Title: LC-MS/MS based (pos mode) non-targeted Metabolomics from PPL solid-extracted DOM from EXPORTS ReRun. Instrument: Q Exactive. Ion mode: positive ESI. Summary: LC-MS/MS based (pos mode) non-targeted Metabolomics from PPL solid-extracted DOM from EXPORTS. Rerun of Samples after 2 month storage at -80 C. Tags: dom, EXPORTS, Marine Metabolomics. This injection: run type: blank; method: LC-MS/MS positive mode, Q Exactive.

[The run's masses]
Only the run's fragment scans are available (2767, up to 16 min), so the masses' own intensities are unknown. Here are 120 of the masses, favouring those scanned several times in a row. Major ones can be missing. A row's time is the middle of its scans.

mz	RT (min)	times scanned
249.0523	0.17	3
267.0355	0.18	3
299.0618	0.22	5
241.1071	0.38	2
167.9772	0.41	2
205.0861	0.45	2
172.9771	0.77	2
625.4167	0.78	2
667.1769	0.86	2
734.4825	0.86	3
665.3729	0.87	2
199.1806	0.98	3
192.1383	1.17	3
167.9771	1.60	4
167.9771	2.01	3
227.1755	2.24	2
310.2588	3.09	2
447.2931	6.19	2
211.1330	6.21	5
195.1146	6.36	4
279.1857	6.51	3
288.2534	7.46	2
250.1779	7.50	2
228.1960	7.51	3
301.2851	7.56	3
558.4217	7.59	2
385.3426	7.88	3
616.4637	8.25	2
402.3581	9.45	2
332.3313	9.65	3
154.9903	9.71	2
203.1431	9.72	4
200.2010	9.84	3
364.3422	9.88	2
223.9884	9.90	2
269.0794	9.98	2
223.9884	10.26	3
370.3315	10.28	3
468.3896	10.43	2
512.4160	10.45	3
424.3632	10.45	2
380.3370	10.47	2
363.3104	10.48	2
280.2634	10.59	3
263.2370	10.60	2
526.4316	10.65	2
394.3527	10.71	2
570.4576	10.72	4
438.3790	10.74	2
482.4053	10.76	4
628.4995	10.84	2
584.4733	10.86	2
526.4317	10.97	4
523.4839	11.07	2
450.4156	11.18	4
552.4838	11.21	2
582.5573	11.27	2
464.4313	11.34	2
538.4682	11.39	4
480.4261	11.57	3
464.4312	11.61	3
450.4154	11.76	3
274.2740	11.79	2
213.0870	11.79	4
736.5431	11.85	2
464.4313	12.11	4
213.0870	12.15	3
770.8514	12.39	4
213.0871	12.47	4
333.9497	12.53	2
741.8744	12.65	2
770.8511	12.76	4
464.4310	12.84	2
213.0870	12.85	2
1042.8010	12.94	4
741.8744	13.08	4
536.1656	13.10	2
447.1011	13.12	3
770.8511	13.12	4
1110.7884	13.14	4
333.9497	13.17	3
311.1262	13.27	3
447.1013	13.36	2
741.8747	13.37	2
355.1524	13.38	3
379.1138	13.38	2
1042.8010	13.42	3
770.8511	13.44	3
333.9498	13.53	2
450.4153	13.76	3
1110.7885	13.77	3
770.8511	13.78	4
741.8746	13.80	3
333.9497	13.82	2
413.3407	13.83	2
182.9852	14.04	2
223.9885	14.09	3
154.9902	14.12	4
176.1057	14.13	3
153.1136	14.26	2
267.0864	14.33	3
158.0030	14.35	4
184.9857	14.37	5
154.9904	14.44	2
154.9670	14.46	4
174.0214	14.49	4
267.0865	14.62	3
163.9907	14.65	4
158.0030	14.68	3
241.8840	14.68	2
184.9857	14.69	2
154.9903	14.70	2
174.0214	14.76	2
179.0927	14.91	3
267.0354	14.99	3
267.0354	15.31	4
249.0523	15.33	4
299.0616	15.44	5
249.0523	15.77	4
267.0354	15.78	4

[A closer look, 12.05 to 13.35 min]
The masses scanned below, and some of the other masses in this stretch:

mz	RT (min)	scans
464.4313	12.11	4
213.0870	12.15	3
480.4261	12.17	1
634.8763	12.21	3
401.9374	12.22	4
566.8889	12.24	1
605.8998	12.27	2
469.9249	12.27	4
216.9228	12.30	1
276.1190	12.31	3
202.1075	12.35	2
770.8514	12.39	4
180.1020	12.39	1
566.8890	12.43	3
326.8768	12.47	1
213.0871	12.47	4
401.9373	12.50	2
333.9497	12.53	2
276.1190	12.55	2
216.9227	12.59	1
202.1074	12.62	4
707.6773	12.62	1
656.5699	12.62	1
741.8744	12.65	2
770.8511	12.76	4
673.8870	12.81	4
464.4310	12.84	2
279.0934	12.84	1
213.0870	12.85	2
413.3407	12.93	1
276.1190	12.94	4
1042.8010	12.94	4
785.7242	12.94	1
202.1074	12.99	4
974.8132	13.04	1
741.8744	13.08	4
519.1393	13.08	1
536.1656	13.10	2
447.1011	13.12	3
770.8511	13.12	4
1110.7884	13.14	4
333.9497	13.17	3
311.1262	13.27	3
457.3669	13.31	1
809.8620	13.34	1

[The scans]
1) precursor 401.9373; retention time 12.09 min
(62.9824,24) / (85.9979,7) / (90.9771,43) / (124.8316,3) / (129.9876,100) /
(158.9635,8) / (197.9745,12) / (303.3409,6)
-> Reads as inorganic or metal-containing ion.

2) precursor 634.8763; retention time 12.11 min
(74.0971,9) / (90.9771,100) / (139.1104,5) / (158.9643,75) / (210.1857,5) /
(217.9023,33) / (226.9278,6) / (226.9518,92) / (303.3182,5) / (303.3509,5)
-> Reads as salt cluster ion.

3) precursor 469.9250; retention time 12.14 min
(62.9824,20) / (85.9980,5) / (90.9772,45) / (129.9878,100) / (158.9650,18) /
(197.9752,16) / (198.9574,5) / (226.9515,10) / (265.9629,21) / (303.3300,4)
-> Reads as inorganic or metal-containing ion.

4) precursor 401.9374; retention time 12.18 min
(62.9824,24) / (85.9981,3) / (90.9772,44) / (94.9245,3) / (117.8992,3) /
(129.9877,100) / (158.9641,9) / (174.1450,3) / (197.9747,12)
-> Reads as inorganic or metal-containing ion.

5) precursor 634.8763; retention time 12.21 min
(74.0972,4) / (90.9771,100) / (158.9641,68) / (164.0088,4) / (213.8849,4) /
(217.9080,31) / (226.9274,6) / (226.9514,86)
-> Reads as salt cluster ion.

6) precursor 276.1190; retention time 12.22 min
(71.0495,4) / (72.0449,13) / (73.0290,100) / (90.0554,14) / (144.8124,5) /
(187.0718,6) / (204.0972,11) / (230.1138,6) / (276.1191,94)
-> The ion is C10H18N3O6+.
Peak formulas, by exact mass:
276.1191 C10H18N3O6+ (precursor)
230.1138 C9H16N3O4+
187.0718 C7H11N2O4+
90.0554 C3H8NO2+
73.0290 C3H5O2+
72.0449 C3H6NO+
71.0495 C4H7O+

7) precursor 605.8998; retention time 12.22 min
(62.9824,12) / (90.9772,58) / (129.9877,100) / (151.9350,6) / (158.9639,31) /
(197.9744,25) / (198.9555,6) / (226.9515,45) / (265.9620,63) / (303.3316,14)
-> Reads as inorganic or metal-containing ion.

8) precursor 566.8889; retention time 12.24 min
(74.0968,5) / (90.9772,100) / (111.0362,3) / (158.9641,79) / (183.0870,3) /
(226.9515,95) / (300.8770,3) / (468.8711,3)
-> Reads as salt cluster ion.

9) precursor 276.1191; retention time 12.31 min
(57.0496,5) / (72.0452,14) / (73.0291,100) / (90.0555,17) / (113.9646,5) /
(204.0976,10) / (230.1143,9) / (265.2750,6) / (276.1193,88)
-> The ion is C10H18N3O6+.
Peak formulas, by exact mass:
276.1193 C10H18N3O6+ (precursor)
230.1143 C9H16N3O4+
204.0976 C7H14N3O4+
90.0555 C3H8NO2+
73.0291 C3H5O2+
72.0452 C3H6NO+

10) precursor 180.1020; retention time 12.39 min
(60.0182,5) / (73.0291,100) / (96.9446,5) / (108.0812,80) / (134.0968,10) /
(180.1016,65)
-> The ion is C10H14NO2+.
Peak formulas, by exact mass:
180.1016 C10H14NO2+ (precursor)
134.0968 C9H12N+
108.0812 C7H10N+
73.0291 C3H5O2+
Candidates for C10H13NO2 [M+H]+, with the chance of each:
3-hydroxy-N-(4-methylphenyl)propanamide, Cc1ccc(NC(=O)CCO)cc1 (0.07)
5-(3-hydroxypropionyl)-2,3-dihydro-1H-pyrrolizine, O=C(CCO)c1ccc2n1CCC2 (0.03)
other (0.90)

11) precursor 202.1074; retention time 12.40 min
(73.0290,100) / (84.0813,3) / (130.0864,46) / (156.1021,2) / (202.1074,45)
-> The ion is C9H16NO4+. Class: Carboxylic acids and derivatives.
Peak formulas, by exact mass:
202.1074 C9H16NO4+ (precursor)
130.0864 C6H12NO2+
73.0290 C3H5O2+

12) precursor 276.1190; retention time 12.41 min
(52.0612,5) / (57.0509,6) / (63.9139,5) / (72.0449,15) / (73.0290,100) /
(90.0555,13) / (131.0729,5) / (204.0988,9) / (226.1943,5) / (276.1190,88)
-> The ion is C10H18N3O6+.
Peak formulas, by exact mass:
276.1190 C10H18N3O6+ (precursor)
204.0988 C7H14N3O4+
90.0555 C3H8NO2+
73.0290 C3H5O2+
72.0449 C3H6NO+

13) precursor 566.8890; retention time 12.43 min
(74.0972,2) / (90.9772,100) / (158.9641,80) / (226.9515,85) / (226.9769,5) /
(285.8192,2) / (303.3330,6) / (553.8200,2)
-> Reads as salt cluster ion.

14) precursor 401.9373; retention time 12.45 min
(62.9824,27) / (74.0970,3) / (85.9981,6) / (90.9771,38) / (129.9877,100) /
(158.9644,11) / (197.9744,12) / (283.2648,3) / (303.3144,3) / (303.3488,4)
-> Reads as inorganic or metal-containing ion.

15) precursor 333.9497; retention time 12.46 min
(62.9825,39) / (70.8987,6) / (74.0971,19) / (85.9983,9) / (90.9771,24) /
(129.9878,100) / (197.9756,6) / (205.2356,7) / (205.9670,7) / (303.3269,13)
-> Reads as inorganic or metal-containing ion.

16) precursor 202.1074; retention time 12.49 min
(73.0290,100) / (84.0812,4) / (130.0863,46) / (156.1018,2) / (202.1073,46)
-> The ion is C9H16NO4+.
Peak formulas, by exact mass:
202.1073 C9H16NO4+ (precursor)
130.0863 C6H12NO2+
73.0290 C3H5O2+

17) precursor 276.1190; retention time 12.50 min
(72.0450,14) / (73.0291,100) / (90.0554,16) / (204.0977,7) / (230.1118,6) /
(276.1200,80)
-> The ion is C10H18N3O6+.
Peak formulas, by exact mass:
276.1200 C10H18N3O6+ (precursor)
204.0977 C7H14N3O4+
90.0554 C3H8NO2+
73.0291 C3H5O2+
72.0450 C3H6NO+

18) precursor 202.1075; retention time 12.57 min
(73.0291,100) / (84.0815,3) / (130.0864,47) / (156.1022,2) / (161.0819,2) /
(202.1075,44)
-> The ion is C9H16NO4+.
Peak formulas, by exact mass:
202.1075 C9H16NO4+ (precursor)
130.0864 C6H12NO2+
73.0291 C3H5O2+

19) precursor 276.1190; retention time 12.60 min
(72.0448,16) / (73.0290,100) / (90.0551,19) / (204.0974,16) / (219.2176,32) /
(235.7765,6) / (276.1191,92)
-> The ion is C10H18N3O6+.
Peak formulas, by exact mass:
276.1191 C10H18N3O6+ (precursor)
90.0551 C3H8NO2+
73.0290 C3H5O2+
72.0448 C3H6NO+

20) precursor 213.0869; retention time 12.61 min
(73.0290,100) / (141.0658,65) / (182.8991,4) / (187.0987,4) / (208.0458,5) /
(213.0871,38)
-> C9H13N2O4+; most likely C9H12N2O4 as [M+H]+. No structure assigned.
Peak formulas, by exact mass:
213.0871 C9H13N2O4+ (precursor)
141.0658 C6H9N2O2+
73.0290 C3H5O2+

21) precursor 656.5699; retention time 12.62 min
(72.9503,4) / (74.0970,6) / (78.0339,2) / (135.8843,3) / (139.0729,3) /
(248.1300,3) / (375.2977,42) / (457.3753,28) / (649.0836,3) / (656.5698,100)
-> By mass alone: 78.0339 C5H4N+, 74.0970 C4H12N+. No formula scored well. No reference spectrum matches.

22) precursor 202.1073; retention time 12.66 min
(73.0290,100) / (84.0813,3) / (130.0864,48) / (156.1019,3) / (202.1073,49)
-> The ion is C9H16NO4+.
Peak formulas, by exact mass:
202.1073 C9H16NO4+ (precursor)
130.0864 C6H12NO2+
73.0290 C3H5O2+

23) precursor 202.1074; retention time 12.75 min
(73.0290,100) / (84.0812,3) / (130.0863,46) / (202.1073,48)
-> The ion is C9H16NO4+. Class: Carboxylic acids and derivatives.
Peak formulas, by exact mass:
202.1073 C9H16NO4+ (precursor)
130.0863 C6H12NO2+
73.0290 C3H5O2+

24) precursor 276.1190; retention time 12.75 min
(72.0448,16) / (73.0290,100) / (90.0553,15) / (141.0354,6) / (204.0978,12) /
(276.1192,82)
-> The ion is C10H18N3O6+.
Peak formulas, by exact mass:
276.1192 C10H18N3O6+ (precursor)
204.0978 C7H14N3O4+
90.0553 C3H8NO2+
73.0290 C3H5O2+
72.0448 C3H6NO+

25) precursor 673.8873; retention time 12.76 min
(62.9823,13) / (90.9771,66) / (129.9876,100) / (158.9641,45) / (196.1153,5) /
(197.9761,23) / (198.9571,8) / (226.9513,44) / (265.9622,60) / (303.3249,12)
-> Reads as inorganic or metal-containing ion.

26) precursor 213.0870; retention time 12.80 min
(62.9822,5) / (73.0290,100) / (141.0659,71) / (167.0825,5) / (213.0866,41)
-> C9H13N2O4+; most likely C9H12N2O4 as [M+H]+. No structure assigned.
Peak formulas, by exact mass:
213.0866 C9H13N2O4+ (precursor)
167.0825 C8H11N2O2+
141.0659 C6H9N2O2+
73.0290 C3H5O2+

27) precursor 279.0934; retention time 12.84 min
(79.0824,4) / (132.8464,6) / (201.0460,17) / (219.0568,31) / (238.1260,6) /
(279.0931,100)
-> Best structure, with high confidence: Triphenylphosphine oxide, O=P(c1ccccc1)(c1ccccc1)c1ccccc1 (C18H15OP, [M+H]+).

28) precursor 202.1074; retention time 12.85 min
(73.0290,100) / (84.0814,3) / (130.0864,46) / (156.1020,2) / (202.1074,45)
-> The ion is C9H16NO4+. Class: Carboxylic acids and derivatives.
Peak formulas, by exact mass:
202.1074 C9H16NO4+ (precursor)
130.0864 C6H12NO2+
73.0290 C3H5O2+

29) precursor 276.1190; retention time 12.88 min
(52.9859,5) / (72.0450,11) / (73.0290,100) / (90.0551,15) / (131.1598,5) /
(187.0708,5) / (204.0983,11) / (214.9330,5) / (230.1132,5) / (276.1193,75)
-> The ion is C10H18N3O6+.
Peak formulas, by exact mass:
276.1193 C10H18N3O6+ (precursor)
230.1132 C9H16N3O4+
204.0983 C7H14N3O4+
90.0551 C3H8NO2+
73.0290 C3H5O2+
72.0450 C3H6NO+

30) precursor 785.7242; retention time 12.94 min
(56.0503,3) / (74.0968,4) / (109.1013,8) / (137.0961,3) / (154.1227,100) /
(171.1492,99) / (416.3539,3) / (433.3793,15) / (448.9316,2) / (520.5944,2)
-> By mass alone: 171.1492 C9H19N2O+, 154.1227 C9H16NO+, 109.1013 C8H13+. No formula scored well. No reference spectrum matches.

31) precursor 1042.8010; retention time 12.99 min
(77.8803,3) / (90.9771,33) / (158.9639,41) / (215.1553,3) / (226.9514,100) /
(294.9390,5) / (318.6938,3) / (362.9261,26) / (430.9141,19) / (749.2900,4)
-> Reads as salt cluster ion.

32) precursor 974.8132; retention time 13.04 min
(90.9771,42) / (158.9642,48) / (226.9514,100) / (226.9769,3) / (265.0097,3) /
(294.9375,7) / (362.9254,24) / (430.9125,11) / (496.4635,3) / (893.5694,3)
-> Reads as salt cluster ion.

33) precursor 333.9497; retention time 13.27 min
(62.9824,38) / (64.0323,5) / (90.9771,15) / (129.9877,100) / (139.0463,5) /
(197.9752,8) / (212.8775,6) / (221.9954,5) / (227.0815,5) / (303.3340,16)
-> Reads as inorganic or metal-containing ion.

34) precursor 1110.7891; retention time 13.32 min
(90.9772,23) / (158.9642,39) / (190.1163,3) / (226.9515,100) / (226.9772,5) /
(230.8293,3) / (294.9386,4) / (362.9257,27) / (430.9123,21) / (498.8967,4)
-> Reads as salt cluster ion.

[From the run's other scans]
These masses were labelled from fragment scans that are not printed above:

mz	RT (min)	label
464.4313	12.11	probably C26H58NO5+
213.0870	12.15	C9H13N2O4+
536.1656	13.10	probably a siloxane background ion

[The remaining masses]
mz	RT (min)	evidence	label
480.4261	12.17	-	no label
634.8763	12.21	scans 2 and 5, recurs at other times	probably a salt cluster ion (perhaps background, or a peak's tail)
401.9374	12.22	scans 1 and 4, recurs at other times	probably an inorganic or metal-containing ion (perhaps background, or a peak's tail)
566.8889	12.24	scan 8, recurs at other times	probably a salt cluster ion (perhaps background, or a peak's tail)
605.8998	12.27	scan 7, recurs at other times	probably an inorganic or metal-containing ion (perhaps background, or a peak's tail)
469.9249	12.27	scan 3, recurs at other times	probably an inorganic or metal-containing ion (perhaps background, or a peak's tail)
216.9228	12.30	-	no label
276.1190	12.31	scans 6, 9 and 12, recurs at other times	C10H18N3O6+ (perhaps background, or a peak's tail)
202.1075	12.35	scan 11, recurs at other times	C9H16NO4+ (perhaps background, or a peak's tail)
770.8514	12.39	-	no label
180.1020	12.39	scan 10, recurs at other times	C10H14NO2+ (perhaps background, or a peak's tail)
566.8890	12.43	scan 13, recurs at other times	probably a salt cluster ion (perhaps background, or a peak's tail)
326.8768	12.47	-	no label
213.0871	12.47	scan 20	probably C9H12N2O4 [M+H]+
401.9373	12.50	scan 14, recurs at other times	probably an inorganic or metal-containing ion (perhaps background, or a peak's tail)
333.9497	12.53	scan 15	probably an inorganic or metal-containing ion
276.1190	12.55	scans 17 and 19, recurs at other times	C10H18N3O6+ (perhaps background, or a peak's tail)
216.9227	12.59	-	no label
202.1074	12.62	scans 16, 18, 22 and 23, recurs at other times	C9H16NO4+ (perhaps background, or a peak's tail)
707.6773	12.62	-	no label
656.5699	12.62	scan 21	no label
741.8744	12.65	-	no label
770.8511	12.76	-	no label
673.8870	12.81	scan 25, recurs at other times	probably an inorganic or metal-containing ion (perhaps background, or a peak's tail)
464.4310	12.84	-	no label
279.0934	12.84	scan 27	likely Triphenylphosphine oxide, C18H15OP [M+H]+, usually a lab contaminant
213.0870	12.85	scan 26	probably C9H12N2O4 [M+H]+
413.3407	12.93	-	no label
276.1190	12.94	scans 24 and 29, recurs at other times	C10H18N3O6+ (perhaps background, or a peak's tail)
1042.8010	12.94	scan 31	probably a salt cluster ion
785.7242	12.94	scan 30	no label
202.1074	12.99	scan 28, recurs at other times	C9H16NO4+ (perhaps background, or a peak's tail)
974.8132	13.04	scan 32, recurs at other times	probably a salt cluster ion (perhaps background, or a peak's tail)
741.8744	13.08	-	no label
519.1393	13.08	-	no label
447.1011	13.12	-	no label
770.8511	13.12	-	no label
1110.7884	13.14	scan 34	probably a salt cluster ion
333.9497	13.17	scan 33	probably an inorganic or metal-containing ion
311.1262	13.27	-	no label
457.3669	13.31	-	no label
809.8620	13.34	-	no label